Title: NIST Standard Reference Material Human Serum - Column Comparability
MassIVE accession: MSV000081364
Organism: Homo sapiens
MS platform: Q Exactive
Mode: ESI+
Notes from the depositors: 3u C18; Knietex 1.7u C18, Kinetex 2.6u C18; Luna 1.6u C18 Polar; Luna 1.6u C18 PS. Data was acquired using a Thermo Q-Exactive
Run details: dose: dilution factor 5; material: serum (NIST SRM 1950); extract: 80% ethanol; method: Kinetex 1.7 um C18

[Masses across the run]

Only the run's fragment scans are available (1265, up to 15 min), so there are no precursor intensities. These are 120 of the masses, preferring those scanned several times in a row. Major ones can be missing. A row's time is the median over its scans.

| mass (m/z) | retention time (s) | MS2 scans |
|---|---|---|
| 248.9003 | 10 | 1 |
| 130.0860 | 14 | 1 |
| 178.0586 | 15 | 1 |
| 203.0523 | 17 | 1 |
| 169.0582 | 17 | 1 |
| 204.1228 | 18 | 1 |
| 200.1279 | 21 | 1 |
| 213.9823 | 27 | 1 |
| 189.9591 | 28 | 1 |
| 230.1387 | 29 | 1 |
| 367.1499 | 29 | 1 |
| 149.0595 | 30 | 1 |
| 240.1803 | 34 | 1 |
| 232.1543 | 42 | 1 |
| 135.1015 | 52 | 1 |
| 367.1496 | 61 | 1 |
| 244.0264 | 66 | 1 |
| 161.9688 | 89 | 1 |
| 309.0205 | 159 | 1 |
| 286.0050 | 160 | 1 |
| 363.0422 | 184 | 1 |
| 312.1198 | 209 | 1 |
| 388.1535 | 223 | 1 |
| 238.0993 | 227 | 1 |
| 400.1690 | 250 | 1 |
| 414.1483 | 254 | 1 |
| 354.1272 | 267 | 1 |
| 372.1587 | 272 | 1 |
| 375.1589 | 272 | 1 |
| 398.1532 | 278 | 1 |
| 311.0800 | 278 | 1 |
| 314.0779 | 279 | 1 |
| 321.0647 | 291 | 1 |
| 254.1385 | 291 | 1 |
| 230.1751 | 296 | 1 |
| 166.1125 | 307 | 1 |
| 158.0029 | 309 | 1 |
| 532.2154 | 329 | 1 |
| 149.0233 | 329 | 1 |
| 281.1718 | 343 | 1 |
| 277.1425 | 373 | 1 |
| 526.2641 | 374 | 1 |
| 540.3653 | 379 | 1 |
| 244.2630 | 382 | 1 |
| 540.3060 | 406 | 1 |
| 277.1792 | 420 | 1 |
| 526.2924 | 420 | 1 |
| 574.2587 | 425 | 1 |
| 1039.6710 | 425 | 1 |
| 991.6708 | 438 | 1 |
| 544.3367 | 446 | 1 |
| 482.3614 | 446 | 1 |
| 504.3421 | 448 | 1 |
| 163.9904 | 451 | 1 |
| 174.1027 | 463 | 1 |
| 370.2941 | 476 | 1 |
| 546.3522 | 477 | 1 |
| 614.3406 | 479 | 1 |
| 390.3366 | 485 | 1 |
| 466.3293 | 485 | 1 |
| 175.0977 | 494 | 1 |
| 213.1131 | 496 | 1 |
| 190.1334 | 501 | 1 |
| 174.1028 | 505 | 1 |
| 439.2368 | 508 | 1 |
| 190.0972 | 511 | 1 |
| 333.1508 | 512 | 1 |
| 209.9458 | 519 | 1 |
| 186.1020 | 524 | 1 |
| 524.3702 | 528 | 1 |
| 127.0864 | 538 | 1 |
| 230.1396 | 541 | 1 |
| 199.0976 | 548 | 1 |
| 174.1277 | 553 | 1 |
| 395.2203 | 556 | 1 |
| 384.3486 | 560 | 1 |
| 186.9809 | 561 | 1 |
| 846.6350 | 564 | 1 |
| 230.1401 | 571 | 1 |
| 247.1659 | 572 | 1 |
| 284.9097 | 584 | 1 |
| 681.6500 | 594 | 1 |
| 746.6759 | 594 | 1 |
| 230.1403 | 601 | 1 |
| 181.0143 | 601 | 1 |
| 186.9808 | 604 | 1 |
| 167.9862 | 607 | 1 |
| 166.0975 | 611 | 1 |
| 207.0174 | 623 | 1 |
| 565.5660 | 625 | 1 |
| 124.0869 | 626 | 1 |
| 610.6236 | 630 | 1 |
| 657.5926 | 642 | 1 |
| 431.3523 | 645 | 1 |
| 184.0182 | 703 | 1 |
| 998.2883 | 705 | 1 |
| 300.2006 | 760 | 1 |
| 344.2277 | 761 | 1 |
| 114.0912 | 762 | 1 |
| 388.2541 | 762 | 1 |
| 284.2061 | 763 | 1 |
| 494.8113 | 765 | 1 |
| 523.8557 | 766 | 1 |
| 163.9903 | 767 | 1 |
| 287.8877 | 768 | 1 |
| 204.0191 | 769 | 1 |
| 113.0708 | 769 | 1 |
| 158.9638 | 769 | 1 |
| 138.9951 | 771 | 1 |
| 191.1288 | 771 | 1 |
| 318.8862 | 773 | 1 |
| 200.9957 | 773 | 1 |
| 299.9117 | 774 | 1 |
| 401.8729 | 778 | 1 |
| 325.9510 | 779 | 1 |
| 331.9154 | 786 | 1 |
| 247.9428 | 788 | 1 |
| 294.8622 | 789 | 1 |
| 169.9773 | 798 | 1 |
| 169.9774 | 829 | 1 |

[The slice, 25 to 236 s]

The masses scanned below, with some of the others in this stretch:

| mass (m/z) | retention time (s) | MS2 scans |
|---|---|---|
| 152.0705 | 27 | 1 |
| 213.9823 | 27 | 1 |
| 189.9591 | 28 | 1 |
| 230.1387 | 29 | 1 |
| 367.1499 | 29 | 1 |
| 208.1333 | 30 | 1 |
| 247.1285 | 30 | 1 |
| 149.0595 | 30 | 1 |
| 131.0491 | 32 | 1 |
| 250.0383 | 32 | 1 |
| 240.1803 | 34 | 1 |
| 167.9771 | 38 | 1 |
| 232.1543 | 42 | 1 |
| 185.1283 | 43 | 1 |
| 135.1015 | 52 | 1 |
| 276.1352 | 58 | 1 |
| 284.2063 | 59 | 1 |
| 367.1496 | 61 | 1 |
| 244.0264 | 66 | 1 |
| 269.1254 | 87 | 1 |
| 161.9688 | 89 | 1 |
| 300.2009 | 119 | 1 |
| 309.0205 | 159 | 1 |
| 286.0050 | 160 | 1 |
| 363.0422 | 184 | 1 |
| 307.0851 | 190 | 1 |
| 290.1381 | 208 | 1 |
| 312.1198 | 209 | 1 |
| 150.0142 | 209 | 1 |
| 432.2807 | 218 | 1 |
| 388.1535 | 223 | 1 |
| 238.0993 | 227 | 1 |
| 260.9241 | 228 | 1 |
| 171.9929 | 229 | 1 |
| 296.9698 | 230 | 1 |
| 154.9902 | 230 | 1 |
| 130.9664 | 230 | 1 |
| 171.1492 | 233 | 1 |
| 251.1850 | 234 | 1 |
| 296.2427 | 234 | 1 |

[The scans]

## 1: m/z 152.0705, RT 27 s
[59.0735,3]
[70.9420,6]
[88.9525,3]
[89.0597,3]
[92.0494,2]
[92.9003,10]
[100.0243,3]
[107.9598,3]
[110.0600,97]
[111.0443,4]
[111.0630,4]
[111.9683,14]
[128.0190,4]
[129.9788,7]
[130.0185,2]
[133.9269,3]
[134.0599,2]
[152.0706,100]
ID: [M+H]+ of C8H9NO2; best candidate, uncertain: Acetaminophen, CC(=O)Nc1ccc(O)cc1. Confidence 0.51.
Ranked candidates for C8H9NO2 [M+H]+:
0.51 Acetaminophen, CC(=O)Nc1ccc(O)cc1
0.05 2-Acetamidophenol, CC(=O)Nc1ccccc1O
0.44 none of these
Peak assignments:
110.0600: C6H8NO+ (C2H2O lost)
152.0706: precursor

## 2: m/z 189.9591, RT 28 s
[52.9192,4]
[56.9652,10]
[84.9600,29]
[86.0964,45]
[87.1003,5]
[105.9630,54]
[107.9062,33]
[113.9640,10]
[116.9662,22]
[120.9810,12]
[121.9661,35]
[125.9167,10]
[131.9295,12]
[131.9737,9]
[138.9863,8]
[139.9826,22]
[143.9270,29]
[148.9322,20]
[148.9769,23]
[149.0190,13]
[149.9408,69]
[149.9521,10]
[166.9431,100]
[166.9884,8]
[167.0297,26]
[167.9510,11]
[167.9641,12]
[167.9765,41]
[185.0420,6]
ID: Likely inorganic or metal-containing ion. Confidence 0.80.

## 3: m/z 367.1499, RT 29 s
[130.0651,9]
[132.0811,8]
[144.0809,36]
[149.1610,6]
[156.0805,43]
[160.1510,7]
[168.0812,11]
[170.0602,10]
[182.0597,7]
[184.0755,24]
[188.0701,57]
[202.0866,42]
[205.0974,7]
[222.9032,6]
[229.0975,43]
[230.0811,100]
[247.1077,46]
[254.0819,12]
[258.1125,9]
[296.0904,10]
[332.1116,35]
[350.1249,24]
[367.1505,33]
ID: Likely 1-beta-D-Glucopyranosyl-L-tryptophan, NC(Cc1cn(C2OC(CO)C(O)C(O)C2O)c2ccccc12)C(=O)O or a close isomer (C17H22N2O7, [M+H]+). Confidence 0.73.
Peak assignments:
130.0651: C9H8N+
132.0811: C9H10N+
144.0809: C10H10N+
156.0805: C11H10N+
168.0812: C12H10N+ (C5H13NO7 lost)
170.0602: C11H8NO+ (C6H15NO6 lost)
182.0597: C12H8NO+
184.0755: C12H10NO+ (C5H13NO6 lost)
188.0701: C11H10NO2+ (C6H13NO5 lost)
202.0866: C12H12NO2+ (C5H11NO5 lost)
205.0974: C11H13N2O2+ (C6H10O5 lost)
229.0975: C13H13N2O2+ (C4H10O5 lost)
230.0811: C13H12NO3+ (C4H11NO4 lost)
247.1077: C13H15N2O3+ (C4H8O4 lost)
254.0819: C15H12NO3+
258.1125: C15H16NO3+ (C2H7NO4 lost)
332.1116: C17H18NO6+ (H2O + NH3 lost)
367.1505: precursor

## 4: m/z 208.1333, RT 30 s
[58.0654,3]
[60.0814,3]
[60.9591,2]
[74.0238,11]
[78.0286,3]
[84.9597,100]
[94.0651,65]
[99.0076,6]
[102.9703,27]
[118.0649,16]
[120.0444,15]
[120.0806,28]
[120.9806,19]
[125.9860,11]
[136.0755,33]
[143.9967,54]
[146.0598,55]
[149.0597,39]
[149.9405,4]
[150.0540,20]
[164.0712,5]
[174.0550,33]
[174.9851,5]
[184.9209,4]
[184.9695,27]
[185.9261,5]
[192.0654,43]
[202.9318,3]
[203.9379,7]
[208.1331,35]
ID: Tentative composition C12H18NO2+.

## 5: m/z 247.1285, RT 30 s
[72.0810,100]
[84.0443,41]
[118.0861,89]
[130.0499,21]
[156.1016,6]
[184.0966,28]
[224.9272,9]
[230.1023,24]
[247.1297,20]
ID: [M+H]+ of C10H18N2O5, probably gamma-glutamylvaline, CC(C)C(NC(=O)CCC(N)C(=O)O)C(=O)O. Confidence 0.71.
Ranked candidates for C10H18N2O5 [M+H]+:
0.71 gamma-glutamylvaline, CC(C)C(NC(=O)CCC(N)C(=O)O)C(=O)O
0.04 2-amino-5-[[(1S)-1-carboxybutyl]amino]-5-oxopentanoic acid, CCCC(NC(=O)CCC(N)C(=O)O)C(=O)O
0.25 none of these
Peak assignments:
72.0810: C4H10N+ valine immonium
84.0443: C4H6NO+ (C6H13NO4 lost)
118.0861: C5H12NO2+ (piece *NC(C(=O)O)C(C)C)
130.0499: C5H8NO3+ (piece *C(=O)CCC(N)C(=O)O)
156.1016: C8H14NO2+ (C2H5NO3 lost)
184.0966: C9H14NO3+ (CH5NO2 lost)
230.1023: C10H16NO5+ (NH3 lost)
247.1297: precursor

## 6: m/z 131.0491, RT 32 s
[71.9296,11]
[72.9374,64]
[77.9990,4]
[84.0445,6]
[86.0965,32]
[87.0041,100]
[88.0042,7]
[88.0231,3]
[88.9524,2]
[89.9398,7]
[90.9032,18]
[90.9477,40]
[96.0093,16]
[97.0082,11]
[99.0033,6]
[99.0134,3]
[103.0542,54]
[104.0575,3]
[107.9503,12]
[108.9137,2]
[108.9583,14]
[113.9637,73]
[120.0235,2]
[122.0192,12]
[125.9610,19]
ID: Losses from the precursor: CO to 103.0542. No confident formula. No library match.

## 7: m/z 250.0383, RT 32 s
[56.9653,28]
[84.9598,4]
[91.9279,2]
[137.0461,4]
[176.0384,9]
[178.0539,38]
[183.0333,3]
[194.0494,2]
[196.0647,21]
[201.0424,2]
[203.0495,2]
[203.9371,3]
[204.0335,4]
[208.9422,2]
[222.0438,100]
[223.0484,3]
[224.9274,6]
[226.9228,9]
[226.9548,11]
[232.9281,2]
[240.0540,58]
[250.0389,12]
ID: Likely calcium adduct ion: CaC10H12NO4+. Confidence 0.94.

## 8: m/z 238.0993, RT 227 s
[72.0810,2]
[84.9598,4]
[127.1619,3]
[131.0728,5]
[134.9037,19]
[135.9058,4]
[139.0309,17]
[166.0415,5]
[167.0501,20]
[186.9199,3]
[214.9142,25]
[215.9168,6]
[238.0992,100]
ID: Tentative composition C13H17ClNO+.

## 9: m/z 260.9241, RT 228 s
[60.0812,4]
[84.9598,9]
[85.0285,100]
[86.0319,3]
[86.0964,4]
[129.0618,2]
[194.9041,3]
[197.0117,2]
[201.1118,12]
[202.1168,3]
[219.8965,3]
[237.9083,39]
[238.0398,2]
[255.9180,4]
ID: Likely inorganic or metal-containing ion. A better scan would help confirm this. Confidence 0.78.

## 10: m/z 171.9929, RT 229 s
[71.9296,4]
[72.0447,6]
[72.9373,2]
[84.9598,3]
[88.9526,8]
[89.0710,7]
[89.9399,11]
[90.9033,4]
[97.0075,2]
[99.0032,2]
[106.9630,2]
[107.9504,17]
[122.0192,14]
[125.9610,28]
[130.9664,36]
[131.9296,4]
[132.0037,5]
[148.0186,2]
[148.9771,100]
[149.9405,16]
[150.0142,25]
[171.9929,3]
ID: Likely inorganic or metal-containing ion. Confidence 0.80.

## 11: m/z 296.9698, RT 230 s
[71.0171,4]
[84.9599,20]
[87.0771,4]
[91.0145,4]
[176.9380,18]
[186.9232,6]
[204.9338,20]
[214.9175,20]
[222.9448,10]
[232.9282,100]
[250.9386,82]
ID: Likely inorganic or metal-containing ion. Confidence 0.80.

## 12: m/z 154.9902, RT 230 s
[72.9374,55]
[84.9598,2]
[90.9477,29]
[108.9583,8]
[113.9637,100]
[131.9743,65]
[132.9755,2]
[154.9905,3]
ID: Likely inorganic or metal-containing ion. Confidence 0.80.

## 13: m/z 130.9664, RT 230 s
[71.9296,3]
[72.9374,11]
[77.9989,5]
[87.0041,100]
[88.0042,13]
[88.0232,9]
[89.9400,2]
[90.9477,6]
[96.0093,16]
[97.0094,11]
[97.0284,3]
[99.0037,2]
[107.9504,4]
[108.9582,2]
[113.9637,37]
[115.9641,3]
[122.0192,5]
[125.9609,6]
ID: Likely iron adduct ion: FeC2H5NO2+. A better scan would help confirm this. Confidence 0.95.

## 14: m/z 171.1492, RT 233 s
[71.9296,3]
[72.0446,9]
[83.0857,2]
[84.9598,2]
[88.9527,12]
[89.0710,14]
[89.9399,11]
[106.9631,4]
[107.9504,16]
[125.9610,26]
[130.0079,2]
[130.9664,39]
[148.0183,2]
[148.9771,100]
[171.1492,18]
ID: Tentative composition C9H19N2O+. Much of the strong signal is not assigned to this ion.

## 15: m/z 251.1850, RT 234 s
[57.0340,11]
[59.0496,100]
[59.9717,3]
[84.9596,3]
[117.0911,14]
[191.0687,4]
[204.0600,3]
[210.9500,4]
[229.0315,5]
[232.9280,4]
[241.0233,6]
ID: [M+H]+ of C12H26O5; best candidate, uncertain: Tetrapropylene glycol, CC(O)COC(C)COC(C)COC(C)CO. Confidence 0.51. Class: Organooxygen compounds.
Ranked candidates for C12H26O5 [M+H]+:
0.51 Tetrapropylene glycol, CC(O)COC(C)COC(C)COC(C)CO
0.07 CC(O)COCC(C)OC(C)COCC(C)O
0.06 1-[2-[2-(2-hydroxypropoxy)propoxy]propoxy]propan-2-ol, CC(O)COCC(C)OCC(C)OCC(C)O
0.04 3-[3-[3-(3-hydroxypropoxy)propoxy]propoxy]propan-1-ol, OCCCOCCCOCCCOCCCO
0.32 none of these
Peak assignments:
57.0340: C3H5O+
59.0496: C3H7O+ (C9H20O4 lost)
117.0911: C6H13O2+ (C6H14O3 lost)

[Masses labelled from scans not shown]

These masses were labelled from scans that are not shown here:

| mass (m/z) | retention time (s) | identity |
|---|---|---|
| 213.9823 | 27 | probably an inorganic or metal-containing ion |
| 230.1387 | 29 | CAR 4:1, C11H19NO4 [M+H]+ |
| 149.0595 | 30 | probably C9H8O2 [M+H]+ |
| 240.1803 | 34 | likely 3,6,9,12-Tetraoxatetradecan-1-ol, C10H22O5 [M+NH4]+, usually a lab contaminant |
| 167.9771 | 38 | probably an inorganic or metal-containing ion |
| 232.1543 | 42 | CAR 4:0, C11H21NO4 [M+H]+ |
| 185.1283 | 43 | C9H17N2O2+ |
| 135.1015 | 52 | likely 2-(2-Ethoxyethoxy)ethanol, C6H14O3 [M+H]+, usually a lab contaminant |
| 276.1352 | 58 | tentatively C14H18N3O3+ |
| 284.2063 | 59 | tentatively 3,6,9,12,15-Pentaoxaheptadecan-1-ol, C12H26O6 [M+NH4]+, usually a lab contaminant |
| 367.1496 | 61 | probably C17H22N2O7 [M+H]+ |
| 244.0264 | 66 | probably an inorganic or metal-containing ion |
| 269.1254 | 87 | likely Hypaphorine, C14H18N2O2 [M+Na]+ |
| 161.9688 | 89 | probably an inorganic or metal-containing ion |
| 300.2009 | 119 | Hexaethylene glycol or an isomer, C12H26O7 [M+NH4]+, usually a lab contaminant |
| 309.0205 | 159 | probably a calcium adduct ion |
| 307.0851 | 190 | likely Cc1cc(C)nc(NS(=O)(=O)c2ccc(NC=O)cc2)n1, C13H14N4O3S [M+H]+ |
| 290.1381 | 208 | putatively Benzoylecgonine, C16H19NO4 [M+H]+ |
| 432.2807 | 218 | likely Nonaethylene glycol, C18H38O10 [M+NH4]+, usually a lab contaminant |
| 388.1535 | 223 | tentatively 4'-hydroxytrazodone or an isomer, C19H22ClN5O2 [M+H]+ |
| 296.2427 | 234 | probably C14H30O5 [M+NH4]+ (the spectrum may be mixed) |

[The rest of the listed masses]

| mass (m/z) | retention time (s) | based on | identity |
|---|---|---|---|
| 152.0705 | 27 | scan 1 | tentatively Acetaminophen, C8H9NO2 [M+H]+ |
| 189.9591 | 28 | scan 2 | probably an inorganic or metal-containing ion |
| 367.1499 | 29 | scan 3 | likely 1-beta-D-Glucopyranosyl-L-tryptophan or an isomer, C17H22N2O7 [M+H]+ |
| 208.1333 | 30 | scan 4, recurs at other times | tentatively C12H18NO2+ (perhaps background, or a peak's tail) |
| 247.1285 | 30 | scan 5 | likely gamma-glutamylvaline, C10H18N2O5 [M+H]+ |
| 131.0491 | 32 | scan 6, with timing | probably [M+H-H2O]+ of the molecule that gives 149.0595 (C9H8O2) |
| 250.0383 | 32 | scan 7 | probably a calcium adduct ion |
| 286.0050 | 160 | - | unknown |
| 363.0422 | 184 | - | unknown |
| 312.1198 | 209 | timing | probably [M+Na]+ of the molecule that gives 290.1381 (putatively Benzoylecgonine) |
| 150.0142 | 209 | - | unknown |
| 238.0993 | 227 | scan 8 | tentatively C13H17ClNO+ |
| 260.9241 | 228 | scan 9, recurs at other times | probably an inorganic or metal-containing ion (perhaps background, or a peak's tail) |
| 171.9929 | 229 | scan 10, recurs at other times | probably an inorganic or metal-containing ion (perhaps background, or a peak's tail) |
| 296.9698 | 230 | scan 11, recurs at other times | probably an inorganic or metal-containing ion (perhaps background, or a peak's tail) |
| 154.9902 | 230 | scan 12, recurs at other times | probably an inorganic or metal-containing ion (perhaps background, or a peak's tail) |
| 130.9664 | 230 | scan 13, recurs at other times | probably an iron adduct ion (perhaps background, or a peak's tail) |
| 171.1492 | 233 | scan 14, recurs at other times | tentatively C9H19N2O+ (the spectrum may be mixed) (perhaps background, or a peak's tail) |
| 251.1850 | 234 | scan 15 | tentatively Tetrapropylene glycol, C12H26O5 [M+H]+, usually a lab contaminant |

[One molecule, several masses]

- At 30 s, 2 masses probably come from one molecule, C9H8O2: 149.0595 [M+H]+ and 131.0491 [M+H-H2O]+.
- At 208 s, 2 masses probably come from one molecule, putatively Benzoylecgonine (C16H19NO4): 290.1381 [M+H]+ and 312.1198 [M+Na]+.